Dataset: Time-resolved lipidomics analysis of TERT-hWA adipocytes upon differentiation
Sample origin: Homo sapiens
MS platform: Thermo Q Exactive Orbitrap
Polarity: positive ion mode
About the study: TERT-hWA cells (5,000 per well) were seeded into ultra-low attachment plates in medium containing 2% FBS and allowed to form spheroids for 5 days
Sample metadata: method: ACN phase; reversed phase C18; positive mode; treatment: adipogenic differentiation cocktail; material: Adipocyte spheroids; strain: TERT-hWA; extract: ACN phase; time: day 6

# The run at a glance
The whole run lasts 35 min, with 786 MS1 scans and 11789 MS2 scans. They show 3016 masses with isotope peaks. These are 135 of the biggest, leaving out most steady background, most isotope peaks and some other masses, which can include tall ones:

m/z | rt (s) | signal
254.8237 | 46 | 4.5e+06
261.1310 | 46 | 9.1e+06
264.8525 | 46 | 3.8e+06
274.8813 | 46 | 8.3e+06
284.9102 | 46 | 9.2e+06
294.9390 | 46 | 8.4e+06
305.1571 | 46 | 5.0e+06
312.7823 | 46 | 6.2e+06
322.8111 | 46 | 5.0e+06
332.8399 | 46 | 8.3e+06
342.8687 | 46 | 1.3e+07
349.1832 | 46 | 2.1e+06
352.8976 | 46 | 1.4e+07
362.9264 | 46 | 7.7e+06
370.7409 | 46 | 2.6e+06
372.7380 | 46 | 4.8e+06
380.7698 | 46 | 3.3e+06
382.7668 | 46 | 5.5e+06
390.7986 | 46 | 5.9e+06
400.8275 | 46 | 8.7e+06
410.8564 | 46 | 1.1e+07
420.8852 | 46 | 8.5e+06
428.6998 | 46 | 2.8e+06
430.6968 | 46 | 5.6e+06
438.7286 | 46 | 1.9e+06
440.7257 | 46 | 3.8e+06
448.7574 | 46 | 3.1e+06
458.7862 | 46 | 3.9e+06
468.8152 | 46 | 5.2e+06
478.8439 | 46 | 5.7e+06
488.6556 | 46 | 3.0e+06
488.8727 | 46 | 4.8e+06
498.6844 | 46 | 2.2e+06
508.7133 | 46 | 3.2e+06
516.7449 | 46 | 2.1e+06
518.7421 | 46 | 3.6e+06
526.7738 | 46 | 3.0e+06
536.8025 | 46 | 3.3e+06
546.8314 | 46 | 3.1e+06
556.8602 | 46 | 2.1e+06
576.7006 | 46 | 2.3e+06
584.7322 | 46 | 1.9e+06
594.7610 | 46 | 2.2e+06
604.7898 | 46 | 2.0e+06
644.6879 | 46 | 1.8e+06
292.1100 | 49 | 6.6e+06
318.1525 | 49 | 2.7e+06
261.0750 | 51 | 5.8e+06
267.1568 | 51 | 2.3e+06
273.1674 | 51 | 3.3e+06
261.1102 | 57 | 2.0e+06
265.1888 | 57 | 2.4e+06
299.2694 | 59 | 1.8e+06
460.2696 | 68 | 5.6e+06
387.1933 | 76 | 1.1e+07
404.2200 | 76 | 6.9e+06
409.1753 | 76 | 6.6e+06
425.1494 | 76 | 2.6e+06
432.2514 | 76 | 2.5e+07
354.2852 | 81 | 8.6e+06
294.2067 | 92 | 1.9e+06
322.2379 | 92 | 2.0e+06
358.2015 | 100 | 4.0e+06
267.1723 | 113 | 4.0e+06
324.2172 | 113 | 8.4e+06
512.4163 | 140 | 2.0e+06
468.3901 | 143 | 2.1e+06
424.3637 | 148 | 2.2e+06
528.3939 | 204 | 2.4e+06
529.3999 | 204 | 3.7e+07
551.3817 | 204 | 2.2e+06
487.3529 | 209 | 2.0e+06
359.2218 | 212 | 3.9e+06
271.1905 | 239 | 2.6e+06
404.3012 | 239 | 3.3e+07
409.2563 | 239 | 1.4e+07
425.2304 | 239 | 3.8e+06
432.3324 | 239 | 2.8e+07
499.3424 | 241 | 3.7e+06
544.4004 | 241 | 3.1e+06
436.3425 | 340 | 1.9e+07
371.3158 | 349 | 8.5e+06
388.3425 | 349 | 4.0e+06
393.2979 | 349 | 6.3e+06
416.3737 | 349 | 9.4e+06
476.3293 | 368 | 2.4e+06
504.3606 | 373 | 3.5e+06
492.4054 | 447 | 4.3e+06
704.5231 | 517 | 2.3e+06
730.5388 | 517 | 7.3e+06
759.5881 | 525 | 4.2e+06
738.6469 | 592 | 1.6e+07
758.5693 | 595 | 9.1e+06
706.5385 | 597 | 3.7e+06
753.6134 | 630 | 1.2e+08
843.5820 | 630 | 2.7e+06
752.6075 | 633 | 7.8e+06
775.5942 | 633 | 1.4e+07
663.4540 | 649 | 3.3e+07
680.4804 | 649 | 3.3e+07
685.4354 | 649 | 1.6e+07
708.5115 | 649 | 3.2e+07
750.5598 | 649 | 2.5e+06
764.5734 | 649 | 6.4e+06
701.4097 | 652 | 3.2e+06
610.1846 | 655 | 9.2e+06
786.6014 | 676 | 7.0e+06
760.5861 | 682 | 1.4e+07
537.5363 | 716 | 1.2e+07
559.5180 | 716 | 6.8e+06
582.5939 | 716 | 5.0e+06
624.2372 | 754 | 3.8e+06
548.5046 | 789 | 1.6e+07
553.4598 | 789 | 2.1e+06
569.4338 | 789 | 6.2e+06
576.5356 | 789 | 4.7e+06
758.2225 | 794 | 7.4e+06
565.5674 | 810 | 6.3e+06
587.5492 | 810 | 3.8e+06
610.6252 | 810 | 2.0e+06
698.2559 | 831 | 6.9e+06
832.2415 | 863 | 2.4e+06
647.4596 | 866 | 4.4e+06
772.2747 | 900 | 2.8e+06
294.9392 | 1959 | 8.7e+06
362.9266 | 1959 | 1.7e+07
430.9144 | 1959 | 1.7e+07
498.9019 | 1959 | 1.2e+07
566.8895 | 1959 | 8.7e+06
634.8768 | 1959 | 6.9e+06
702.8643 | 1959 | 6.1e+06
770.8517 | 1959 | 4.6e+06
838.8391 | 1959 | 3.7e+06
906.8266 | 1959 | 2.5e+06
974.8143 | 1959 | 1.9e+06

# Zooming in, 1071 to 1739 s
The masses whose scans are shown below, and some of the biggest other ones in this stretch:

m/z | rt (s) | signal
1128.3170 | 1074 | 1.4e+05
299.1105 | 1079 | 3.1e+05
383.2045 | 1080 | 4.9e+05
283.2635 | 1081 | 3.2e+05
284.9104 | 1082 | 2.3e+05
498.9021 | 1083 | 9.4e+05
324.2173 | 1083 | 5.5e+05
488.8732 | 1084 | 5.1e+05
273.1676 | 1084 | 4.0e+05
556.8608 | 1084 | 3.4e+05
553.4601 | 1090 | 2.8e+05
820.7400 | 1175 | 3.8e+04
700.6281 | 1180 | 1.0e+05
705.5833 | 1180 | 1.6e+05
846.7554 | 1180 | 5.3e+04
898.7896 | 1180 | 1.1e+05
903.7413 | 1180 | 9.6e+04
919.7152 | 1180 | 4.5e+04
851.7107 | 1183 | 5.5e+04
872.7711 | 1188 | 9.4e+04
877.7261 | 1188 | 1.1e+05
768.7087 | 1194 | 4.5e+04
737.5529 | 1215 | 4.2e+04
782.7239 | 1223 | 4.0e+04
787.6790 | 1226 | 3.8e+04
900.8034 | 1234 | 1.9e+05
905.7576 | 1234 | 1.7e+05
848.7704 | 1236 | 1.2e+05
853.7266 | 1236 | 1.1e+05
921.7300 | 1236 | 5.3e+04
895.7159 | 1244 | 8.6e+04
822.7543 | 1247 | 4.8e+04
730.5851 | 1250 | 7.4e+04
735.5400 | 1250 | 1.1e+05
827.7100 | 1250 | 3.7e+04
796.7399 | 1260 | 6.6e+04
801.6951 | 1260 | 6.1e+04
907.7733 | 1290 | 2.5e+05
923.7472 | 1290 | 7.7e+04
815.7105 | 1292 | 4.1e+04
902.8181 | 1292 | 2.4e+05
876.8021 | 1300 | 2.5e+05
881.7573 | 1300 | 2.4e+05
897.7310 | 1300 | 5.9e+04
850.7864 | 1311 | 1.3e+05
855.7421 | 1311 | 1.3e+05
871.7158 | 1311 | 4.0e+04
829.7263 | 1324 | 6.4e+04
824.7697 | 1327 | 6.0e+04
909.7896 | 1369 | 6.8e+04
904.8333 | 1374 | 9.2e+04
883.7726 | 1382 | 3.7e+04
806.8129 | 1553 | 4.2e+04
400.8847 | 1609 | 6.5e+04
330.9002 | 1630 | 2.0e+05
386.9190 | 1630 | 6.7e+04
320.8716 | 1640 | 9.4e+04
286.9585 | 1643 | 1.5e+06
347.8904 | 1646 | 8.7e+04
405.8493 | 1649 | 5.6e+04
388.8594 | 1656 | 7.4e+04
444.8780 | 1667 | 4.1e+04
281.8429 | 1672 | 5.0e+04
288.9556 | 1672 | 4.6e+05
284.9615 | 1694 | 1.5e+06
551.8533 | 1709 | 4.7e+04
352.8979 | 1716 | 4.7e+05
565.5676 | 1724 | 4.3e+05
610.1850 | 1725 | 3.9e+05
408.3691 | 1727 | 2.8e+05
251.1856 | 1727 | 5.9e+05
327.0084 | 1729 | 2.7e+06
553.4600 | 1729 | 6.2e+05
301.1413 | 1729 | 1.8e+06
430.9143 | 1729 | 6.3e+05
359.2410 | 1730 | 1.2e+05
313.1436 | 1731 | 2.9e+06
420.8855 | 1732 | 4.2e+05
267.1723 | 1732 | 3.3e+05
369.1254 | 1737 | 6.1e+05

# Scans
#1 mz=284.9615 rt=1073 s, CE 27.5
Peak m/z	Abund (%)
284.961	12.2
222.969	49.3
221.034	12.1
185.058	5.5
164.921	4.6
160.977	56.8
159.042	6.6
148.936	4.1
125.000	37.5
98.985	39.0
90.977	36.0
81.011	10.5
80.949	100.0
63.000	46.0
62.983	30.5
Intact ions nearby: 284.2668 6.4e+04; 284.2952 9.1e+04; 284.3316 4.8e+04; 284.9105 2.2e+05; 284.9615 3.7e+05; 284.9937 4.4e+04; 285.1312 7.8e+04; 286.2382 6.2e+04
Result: C6H12Cl3O4P, seen as [M+H]+; assigned to Tris(2-chloroethyl) phosphate, O=P(OCCCl)(OCCCl)OCCCl. The spectrum may be mixed.

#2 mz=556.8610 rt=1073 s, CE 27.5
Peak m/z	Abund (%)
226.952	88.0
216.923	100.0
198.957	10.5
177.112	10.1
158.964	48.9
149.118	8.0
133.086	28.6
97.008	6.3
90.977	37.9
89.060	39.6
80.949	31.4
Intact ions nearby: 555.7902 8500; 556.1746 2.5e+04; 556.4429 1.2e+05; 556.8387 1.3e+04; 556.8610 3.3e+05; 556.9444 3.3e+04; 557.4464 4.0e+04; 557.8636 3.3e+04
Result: Likely inorganic or metal-containing ion.

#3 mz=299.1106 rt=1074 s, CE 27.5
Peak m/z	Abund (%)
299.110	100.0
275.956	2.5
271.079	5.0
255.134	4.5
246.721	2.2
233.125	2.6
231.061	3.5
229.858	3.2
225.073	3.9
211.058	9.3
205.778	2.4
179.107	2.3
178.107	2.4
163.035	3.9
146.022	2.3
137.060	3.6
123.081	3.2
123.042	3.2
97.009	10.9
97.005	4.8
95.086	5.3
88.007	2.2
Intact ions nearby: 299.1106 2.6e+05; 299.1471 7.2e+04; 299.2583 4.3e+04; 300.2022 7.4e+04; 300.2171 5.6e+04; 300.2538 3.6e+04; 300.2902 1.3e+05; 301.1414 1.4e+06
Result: Composition C12H20NaO7+; not identified further. Class: Carboxylic acids and derivatives. This scan alone may not settle the call.
Peak assignments: m/z 299.110 C12H20NaO7+ precursor; m/z 271.079 C10H16NaO7+; m/z 225.073 C9H14NaO5+; m/z 211.058 C8H12NaO5+; m/z 179.107 C11H15O2+; m/z 137.060 C8H9O2+; m/z 123.081 C8H11O+; m/z 123.042 C5H8NaO2+; m/z 95.086 C7H11+

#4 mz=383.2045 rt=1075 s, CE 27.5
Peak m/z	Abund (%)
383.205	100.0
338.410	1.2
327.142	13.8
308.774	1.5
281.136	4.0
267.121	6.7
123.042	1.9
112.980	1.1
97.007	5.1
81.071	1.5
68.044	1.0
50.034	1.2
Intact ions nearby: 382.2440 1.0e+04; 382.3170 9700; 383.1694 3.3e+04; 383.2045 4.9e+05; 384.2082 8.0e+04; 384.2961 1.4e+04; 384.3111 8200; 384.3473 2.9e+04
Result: [M+Na]+ of C18H32O7; best candidate, uncertain: Tributyl citrate, CCCCOC(=O)CC(O)(CC(=O)OCCCC)C(=O)OCCCC. Class: Carboxylic acids and derivatives.
Peak assignments: m/z 383.205 C18H32NaO7+ precursor; m/z 327.142 C14H24NaO7+; m/z 281.136 C13H22NaO5+; m/z 267.121 C12H20NaO5+; m/z 123.042 C5H8NaO2+; m/z 81.071 C6H9+
Chance of each structure for C18H32O7 [M+Na]+: Tributyl citrate, CCCCOC(=O)CC(O)(CC(=O)OCCCC)C(=O)OCCCC (0.57); tris(2-methylpropyl) 2-hydroxypropane-1,2,3-tricarboxylate, CC(C)COC(=O)CC(O)(CC(=O)OCC(C)C)C(=O)OCC(C)C (0.07); not listed (0.36)

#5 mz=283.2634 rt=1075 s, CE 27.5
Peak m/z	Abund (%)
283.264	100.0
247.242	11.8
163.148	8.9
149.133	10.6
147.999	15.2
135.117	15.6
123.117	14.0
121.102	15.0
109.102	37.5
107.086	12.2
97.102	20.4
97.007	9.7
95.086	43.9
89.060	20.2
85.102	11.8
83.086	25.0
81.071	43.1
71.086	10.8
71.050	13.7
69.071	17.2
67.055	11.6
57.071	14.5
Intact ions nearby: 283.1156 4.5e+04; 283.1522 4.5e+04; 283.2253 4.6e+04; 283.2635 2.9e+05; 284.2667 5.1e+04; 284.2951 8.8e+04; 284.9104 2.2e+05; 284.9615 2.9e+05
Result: C18H35O2+; most likely C18H34O2 as [M+H]+. No structure assigned.
Peak assignments: m/z 283.264 C18H35O2+ precursor; m/z 247.242 C18H31+; m/z 149.133 C11H17+; m/z 135.117 C10H15+; m/z 123.117 C9H15+; m/z 121.102 C9H13+; m/z 109.102 C8H13+; m/z 107.086 C8H11+; m/z 97.102 C7H13+; m/z 95.086 C7H11+; m/z 85.102 C6H13+; m/z 83.086 C6H11+; m/z 81.071 C6H9+; m/z 71.086 C5H11+; m/z 71.050 C4H7O+; m/z 69.071 C5H9+; m/z 67.055 C5H7+; m/z 57.071 C4H9+

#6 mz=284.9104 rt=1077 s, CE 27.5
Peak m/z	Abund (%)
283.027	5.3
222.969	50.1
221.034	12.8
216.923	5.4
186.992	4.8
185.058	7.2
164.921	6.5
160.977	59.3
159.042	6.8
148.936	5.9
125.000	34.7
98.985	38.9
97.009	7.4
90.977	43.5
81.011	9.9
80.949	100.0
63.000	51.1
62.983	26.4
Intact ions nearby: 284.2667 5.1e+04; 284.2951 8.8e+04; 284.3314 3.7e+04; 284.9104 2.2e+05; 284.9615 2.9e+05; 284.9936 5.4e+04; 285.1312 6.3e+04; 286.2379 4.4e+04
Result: Likely inorganic or metal-containing ion. This scan alone may not settle the call. The spectrum may be mixed.

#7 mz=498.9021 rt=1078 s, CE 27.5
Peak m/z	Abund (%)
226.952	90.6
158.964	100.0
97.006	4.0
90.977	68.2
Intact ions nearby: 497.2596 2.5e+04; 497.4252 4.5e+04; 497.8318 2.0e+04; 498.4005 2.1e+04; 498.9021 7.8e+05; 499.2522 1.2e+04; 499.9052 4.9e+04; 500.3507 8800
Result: Likely salt cluster ion.

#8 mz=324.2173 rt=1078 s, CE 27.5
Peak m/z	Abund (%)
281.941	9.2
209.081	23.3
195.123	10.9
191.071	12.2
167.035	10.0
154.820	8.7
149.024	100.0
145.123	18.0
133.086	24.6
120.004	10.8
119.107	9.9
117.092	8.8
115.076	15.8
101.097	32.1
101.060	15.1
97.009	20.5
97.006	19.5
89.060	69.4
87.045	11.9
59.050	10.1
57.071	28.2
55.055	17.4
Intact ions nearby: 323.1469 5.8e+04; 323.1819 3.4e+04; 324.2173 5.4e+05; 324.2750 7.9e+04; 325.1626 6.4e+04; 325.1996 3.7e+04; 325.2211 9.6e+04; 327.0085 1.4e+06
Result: Tentatively Dipentyl phthalate, CCCCCOC(=O)c1ccccc1C(=O)OCCCCC or a related isomer (C18H26O4, [M+NH4]+).
Peak assignments: m/z 209.081 C11H13O4+; m/z 167.035 C8H7O4+; m/z 149.024 C8H5O3+; m/z 145.123 C8H17O2+; m/z 119.107 C6H15O2+; m/z 117.092 C6H13O2+; m/z 115.076 C6H11O2+; m/z 101.097 C6H13O+; m/z 101.060 C5H9O2+; m/z 87.045 C4H7O2+; m/z 59.050 C3H7O+; m/z 57.071 C4H9+; m/z 55.055 C4H7+

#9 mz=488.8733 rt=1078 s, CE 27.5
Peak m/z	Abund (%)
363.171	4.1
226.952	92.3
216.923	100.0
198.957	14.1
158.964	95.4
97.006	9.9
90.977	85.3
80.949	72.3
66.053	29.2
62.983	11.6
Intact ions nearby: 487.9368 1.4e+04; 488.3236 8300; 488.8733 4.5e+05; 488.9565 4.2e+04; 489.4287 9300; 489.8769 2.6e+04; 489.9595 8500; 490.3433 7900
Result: Likely inorganic or metal-containing ion.

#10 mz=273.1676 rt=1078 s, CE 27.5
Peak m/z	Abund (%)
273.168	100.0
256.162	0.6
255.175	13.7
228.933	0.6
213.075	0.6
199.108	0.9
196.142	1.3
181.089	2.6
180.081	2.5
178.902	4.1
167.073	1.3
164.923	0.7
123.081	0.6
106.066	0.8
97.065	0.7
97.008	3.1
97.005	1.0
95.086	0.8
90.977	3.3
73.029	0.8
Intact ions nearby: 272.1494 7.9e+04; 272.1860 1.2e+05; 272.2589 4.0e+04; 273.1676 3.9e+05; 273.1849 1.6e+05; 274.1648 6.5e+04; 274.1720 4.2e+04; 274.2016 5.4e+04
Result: Composition C12H26NaO5+; not identified further. This ion alone may not settle the call.

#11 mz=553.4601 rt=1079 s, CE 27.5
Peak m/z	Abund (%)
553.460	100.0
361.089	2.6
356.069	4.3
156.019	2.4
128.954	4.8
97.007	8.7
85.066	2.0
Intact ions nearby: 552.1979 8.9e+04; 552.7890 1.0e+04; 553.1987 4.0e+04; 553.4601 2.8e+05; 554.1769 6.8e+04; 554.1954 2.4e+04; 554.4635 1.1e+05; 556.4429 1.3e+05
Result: Composition C35H62NaO3+; not identified further. This ion alone may not settle the call.

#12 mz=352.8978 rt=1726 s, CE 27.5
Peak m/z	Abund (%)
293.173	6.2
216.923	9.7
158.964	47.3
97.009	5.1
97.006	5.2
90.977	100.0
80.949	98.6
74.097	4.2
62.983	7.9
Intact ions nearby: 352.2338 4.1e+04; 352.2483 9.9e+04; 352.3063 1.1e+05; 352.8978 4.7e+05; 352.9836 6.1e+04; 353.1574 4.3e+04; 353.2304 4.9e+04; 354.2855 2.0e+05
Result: Likely inorganic or metal-containing ion.

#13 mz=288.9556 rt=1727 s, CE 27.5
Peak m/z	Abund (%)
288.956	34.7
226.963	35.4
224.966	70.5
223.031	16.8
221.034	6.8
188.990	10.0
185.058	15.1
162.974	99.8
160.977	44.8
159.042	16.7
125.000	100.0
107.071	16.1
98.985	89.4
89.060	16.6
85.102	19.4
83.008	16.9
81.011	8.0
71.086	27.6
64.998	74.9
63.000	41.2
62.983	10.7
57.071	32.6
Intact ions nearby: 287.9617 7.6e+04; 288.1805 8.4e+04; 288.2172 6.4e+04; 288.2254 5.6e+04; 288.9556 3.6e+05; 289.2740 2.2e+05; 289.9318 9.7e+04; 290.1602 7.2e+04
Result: No formula scored well. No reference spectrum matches. The spectrum may be mixed.

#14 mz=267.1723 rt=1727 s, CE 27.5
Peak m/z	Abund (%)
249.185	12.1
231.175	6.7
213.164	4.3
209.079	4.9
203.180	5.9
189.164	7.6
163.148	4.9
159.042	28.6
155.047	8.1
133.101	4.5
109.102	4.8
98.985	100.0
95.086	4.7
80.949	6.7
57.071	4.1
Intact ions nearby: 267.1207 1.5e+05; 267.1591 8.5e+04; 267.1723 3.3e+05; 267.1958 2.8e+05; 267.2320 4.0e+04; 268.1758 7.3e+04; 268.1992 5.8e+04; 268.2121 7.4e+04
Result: [M+H]+ of C12H27O4P; best candidate, uncertain: Tributyl phosphate, CCCCOP(=O)(OCCCC)OCCCC. This scan alone may not settle the call. The spectrum may be mixed.
Peak assignments: m/z 163.148 C12H19+; m/z 155.047 C4H12O4P+; m/z 133.101 C10H13+; m/z 109.102 C8H13+; m/z 98.985 H4O4P+; m/z 95.086 C7H11+; m/z 57.071 C4H9+
Chance of each structure for C12H27O4P [M+H]+: Tributyl phosphate, CCCCOP(=O)(OCCCC)OCCCC (0.55); Triisobutyl phosphate, CC(C)COP(=O)(OCC(C)C)OCC(C)C (0.05); not listed (0.40)

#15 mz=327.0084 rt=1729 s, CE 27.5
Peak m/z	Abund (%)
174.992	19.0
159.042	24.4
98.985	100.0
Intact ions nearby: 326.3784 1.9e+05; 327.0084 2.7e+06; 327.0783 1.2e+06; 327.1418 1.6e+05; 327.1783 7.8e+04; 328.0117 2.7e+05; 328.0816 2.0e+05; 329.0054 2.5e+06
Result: Tentative composition C9H19Cl3O4P+.

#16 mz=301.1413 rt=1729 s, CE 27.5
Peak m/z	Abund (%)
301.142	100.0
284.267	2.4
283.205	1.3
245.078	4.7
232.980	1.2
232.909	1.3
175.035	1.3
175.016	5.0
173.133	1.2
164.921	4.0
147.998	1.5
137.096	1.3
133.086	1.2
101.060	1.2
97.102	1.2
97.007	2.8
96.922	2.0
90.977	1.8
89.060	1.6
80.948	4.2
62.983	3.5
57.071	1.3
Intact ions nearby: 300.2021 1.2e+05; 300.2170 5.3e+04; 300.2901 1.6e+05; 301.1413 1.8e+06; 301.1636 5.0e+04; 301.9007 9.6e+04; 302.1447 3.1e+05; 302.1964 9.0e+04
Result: Tentative composition C16H22NaO4+.

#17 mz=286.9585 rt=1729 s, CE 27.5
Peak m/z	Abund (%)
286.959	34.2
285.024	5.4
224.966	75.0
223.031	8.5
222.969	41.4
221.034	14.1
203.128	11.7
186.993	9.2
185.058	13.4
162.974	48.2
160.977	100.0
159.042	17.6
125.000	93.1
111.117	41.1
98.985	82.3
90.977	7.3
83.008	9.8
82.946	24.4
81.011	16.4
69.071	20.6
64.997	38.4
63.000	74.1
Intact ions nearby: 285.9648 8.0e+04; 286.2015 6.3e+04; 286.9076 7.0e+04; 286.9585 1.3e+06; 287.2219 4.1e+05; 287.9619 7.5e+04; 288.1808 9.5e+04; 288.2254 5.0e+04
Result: C6H12Cl3O4P, seen as [M+H]+; assigned to Tris(2-chloroethyl) phosphate, O=P(OCCCl)(OCCCl)OCCCl. What was isolated is the M+2 isotope of that ion.

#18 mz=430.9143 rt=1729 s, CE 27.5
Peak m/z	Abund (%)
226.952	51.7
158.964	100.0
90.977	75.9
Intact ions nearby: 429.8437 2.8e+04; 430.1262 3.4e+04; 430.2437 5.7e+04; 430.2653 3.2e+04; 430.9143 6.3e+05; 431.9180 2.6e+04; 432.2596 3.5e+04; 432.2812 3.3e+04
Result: Likely salt cluster ion.

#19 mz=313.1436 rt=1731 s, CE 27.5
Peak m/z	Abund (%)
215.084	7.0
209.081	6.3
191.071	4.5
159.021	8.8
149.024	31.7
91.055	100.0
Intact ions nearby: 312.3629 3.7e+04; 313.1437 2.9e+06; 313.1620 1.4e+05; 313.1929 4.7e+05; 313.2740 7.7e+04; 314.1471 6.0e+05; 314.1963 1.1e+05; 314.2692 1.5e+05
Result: Likely Benzyl butyl phthalate, CCCCOC(=O)c1ccccc1C(=O)OCc1ccccc1 or a close isomer (C19H20O4, [M+H]+). Class: Benzene and substituted derivatives.
Peak assignments: m/z 209.081 C11H13O4+; m/z 191.071 C11H11O3+; m/z 149.024 C8H5O3+; m/z 91.055 C7H7+

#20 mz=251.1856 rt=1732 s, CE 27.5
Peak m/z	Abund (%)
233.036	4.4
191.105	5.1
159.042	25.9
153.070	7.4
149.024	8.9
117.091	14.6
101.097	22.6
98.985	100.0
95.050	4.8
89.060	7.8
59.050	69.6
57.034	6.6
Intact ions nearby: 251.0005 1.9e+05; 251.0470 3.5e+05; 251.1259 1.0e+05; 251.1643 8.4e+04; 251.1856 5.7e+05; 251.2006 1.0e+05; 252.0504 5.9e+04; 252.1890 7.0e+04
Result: C12H27O5+; most likely C12H26O5 as [M+H]+. No structure assigned. The spectrum may be mixed.

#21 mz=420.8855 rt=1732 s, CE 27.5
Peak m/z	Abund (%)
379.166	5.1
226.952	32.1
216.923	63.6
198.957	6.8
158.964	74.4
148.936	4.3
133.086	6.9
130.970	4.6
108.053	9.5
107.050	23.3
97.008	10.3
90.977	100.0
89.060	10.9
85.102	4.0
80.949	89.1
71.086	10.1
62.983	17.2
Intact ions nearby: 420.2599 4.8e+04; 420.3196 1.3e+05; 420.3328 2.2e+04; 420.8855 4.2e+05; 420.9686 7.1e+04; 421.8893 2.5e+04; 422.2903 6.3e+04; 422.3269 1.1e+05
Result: Likely inorganic or metal-containing ion.

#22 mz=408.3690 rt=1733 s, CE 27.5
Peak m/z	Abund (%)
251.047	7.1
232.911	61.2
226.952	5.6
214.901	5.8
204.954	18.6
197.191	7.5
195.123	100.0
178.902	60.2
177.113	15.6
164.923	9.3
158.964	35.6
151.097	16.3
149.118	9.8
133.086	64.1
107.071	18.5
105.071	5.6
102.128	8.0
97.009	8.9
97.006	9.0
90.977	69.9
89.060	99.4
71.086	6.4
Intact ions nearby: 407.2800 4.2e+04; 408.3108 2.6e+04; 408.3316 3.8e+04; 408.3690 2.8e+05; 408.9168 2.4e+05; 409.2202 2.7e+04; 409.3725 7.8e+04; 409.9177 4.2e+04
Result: Tentative composition C22H50NO5+.
Peak assignments: m/z 197.191 C13H25O+; m/z 195.123 C8H19O5+; m/z 151.097 C6H15O4+; m/z 149.118 C7H17O3+; m/z 107.071 C4H11O3+; m/z 105.071 C8H9+; m/z 71.086 C5H11+
Chance of each structure for C22H46O5 [M+NH4]+: 2-[2-[2-(2-tetradecoxyethoxy)ethoxy]ethoxy]ethanol, CCCCCCCCCCCCCCOCCOCCOCCOCCO (0.43); not listed (0.57)

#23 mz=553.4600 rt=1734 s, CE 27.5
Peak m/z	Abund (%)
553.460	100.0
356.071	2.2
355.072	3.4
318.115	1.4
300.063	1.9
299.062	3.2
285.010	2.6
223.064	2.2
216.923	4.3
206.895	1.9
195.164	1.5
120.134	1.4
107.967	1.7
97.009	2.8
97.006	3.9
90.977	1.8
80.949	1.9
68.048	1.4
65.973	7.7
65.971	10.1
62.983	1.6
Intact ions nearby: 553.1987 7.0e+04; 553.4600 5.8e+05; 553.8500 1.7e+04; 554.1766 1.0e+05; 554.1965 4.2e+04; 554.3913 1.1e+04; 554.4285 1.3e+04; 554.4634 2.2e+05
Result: Composition C35H62NaO3+; not identified further. This ion alone may not settle the call.

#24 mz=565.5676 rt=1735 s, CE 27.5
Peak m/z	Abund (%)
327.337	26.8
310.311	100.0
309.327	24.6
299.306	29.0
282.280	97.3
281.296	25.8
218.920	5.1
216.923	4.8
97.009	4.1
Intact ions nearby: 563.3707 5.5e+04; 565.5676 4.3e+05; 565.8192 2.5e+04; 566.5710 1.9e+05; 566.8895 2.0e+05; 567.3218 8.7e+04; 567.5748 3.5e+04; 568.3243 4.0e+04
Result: Likely N-[2-(hexadecanoylamino)ethyl]octadecanamide, CCCCCCCCCCCCCCCCCC(=O)NCCNC(=O)CCCCCCCCCCCCCCC or a close isomer (C36H72N2O2, [M+H]+). Class: Fatty Acyls.
Peak assignments: m/z 327.337 C20H43N2O+; m/z 310.311 C20H40NO+; m/z 309.327 C20H41N2+; m/z 299.306 C18H39N2O+; m/z 282.280 C18H36NO+; m/z 281.296 C18H37N2+

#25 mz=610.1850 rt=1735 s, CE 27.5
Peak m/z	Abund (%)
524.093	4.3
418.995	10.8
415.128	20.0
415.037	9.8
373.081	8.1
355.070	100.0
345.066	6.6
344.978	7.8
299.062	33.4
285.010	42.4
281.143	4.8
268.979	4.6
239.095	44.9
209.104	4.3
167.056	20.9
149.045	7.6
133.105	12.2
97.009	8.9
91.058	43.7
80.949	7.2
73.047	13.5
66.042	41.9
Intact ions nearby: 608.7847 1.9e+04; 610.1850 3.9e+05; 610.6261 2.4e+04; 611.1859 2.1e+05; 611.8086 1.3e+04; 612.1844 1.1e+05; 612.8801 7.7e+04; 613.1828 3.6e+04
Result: Likely siloxane background ion.

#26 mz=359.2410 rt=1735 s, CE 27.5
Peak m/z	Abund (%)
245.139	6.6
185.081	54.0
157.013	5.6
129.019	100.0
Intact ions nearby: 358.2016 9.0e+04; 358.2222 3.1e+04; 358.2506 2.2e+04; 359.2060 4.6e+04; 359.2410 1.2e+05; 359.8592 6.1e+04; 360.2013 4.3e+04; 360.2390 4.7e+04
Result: Tentative composition C17H36NaO6+. This ion alone may not settle the call.

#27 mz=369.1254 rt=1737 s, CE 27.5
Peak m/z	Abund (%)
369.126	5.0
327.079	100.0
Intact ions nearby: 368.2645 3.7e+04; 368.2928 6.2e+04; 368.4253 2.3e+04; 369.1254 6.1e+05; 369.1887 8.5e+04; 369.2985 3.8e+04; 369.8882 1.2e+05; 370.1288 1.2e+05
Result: [M+H]+ of C21H21O4P; best candidate, uncertain: 2-Isopropylphenyl diphenyl phosphate, CC(C)c1ccccc1OP(=O)(Oc1ccccc1)Oc1ccccc1. Class: Organic phosphoric acids and derivatives.
Peak assignments: m/z 369.126 C21H22O4P+ precursor; m/z 327.079 C18H16O4P+
Chance of each structure for C21H21O4P [M+H]+: 2-Isopropylphenyl diphenyl phosphate, CC(C)c1ccccc1OP(=O)(Oc1ccccc1)Oc1ccccc1 (0.57); diphenyl (4-propan-2-ylphenyl) phosphate, CC(C)c1ccc(OP(=O)(Oc2ccccc2)Oc2ccccc2)cc1 (0.16); not listed (0.27)

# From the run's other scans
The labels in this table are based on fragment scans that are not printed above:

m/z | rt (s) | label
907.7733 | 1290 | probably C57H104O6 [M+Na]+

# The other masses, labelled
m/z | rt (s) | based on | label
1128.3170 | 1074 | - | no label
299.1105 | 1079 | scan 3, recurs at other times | probably C12H20NaO7+ (perhaps background, or a peak's tail)
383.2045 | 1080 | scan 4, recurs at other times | tentatively Tributyl citrate, C18H32O7 [M+Na]+, usually a lab contaminant (perhaps background, or a peak's tail)
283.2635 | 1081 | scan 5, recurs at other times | probably C18H34O2 [M+H]+ (perhaps background, or a peak's tail)
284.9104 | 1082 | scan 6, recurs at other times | probably an inorganic or metal-containing ion (perhaps background, or a peak's tail)
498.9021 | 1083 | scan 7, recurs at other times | probably a salt cluster ion (perhaps background, or a peak's tail)
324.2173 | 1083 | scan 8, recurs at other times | tentatively Dipentyl phthalate or an isomer, C18H26O4 [M+NH4]+, usually a lab contaminant (perhaps background, or a peak's tail)
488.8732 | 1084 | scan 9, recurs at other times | probably an inorganic or metal-containing ion (perhaps background, or a peak's tail)
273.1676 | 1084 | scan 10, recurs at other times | probably C12H26NaO5+ (perhaps background, or a peak's tail)
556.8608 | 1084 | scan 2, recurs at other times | probably an inorganic or metal-containing ion (perhaps background, or a peak's tail)
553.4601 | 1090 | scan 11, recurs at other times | probably C35H62NaO3+ (perhaps background, or a peak's tail)
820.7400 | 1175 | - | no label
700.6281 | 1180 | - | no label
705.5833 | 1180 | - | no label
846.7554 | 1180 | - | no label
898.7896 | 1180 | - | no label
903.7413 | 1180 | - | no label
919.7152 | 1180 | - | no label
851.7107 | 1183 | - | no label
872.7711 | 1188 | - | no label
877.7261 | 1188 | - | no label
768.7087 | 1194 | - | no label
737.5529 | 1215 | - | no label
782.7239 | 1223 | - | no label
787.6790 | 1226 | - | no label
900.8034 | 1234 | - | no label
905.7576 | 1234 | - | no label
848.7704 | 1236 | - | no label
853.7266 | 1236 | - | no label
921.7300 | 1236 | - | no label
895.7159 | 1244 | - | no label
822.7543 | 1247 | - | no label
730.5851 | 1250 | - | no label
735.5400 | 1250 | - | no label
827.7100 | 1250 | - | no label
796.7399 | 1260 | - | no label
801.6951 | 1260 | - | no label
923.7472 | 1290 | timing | probably [M+K]+ of the molecule that gives 907.7733 (C57H104O6)
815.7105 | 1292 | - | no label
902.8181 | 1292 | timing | probably [M+NH4]+ of the molecule that gives 907.7733 (C57H104O6)
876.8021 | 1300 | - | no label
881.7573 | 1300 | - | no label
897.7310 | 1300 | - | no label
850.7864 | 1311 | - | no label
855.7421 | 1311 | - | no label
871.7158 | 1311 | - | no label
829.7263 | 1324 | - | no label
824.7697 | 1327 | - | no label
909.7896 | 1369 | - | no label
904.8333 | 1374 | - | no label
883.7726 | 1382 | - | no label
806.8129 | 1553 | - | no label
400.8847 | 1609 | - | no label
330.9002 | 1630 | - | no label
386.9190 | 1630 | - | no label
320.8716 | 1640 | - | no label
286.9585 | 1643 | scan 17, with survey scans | probably an isotope peak of 284.9615
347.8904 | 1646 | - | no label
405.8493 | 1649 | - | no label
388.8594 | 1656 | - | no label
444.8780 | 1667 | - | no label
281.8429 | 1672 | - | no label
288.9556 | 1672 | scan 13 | no label
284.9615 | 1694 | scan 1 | likely Tris(2-chloroethyl) phosphate, C6H12Cl3O4P [M+H]+ (the spectrum may be mixed), usually a lab contaminant
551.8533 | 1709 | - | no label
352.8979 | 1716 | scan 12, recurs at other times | probably an inorganic or metal-containing ion (perhaps background, or a peak's tail)
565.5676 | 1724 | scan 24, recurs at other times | likely N-[2-(hexadecanoylamino)ethyl]octadecanamide or an isomer, C36H72N2O2 [M+H]+, usually a lab contaminant (perhaps background, or a peak's tail)
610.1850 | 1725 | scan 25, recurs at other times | probably a siloxane background ion (perhaps background, or a peak's tail)
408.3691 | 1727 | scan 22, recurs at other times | tentatively C22H50NO5+ (perhaps background, or a peak's tail)
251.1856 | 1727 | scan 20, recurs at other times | probably C12H26O5 [M+H]+ (the spectrum may be mixed) (perhaps background, or a peak's tail)
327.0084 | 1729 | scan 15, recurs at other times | tentatively C9H19Cl3O4P+ (perhaps background, or a peak's tail)
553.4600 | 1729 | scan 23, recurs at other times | probably C35H62NaO3+ (perhaps background, or a peak's tail)
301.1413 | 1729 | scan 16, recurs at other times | tentatively C16H22NaO4+ (perhaps background, or a peak's tail)
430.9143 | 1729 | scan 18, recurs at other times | probably a salt cluster ion (perhaps background, or a peak's tail)
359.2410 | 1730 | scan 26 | tentatively C17H36NaO6+
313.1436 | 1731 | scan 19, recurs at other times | likely Benzyl butyl phthalate or an isomer, C19H20O4 [M+H]+, usually a lab contaminant (perhaps background, or a peak's tail)
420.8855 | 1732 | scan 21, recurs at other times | probably an inorganic or metal-containing ion (perhaps background, or a peak's tail)
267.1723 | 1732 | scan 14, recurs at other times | tentatively Tributyl phosphate, C12H27O4P [M+H]+ (the spectrum may be mixed), usually a lab contaminant (perhaps background, or a peak's tail)
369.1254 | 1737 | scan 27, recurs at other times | tentatively 2-Isopropylphenyl diphenyl phosphate, C21H21O4P [M+H]+, usually a lab contaminant (perhaps background, or a peak's tail)

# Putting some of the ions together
- At 1290 s, 3 masses probably come from one molecule, C57H104O6: 907.7733 [M+Na]+, 902.8181 [M+NH4]+ and 923.7472 [M+K]+.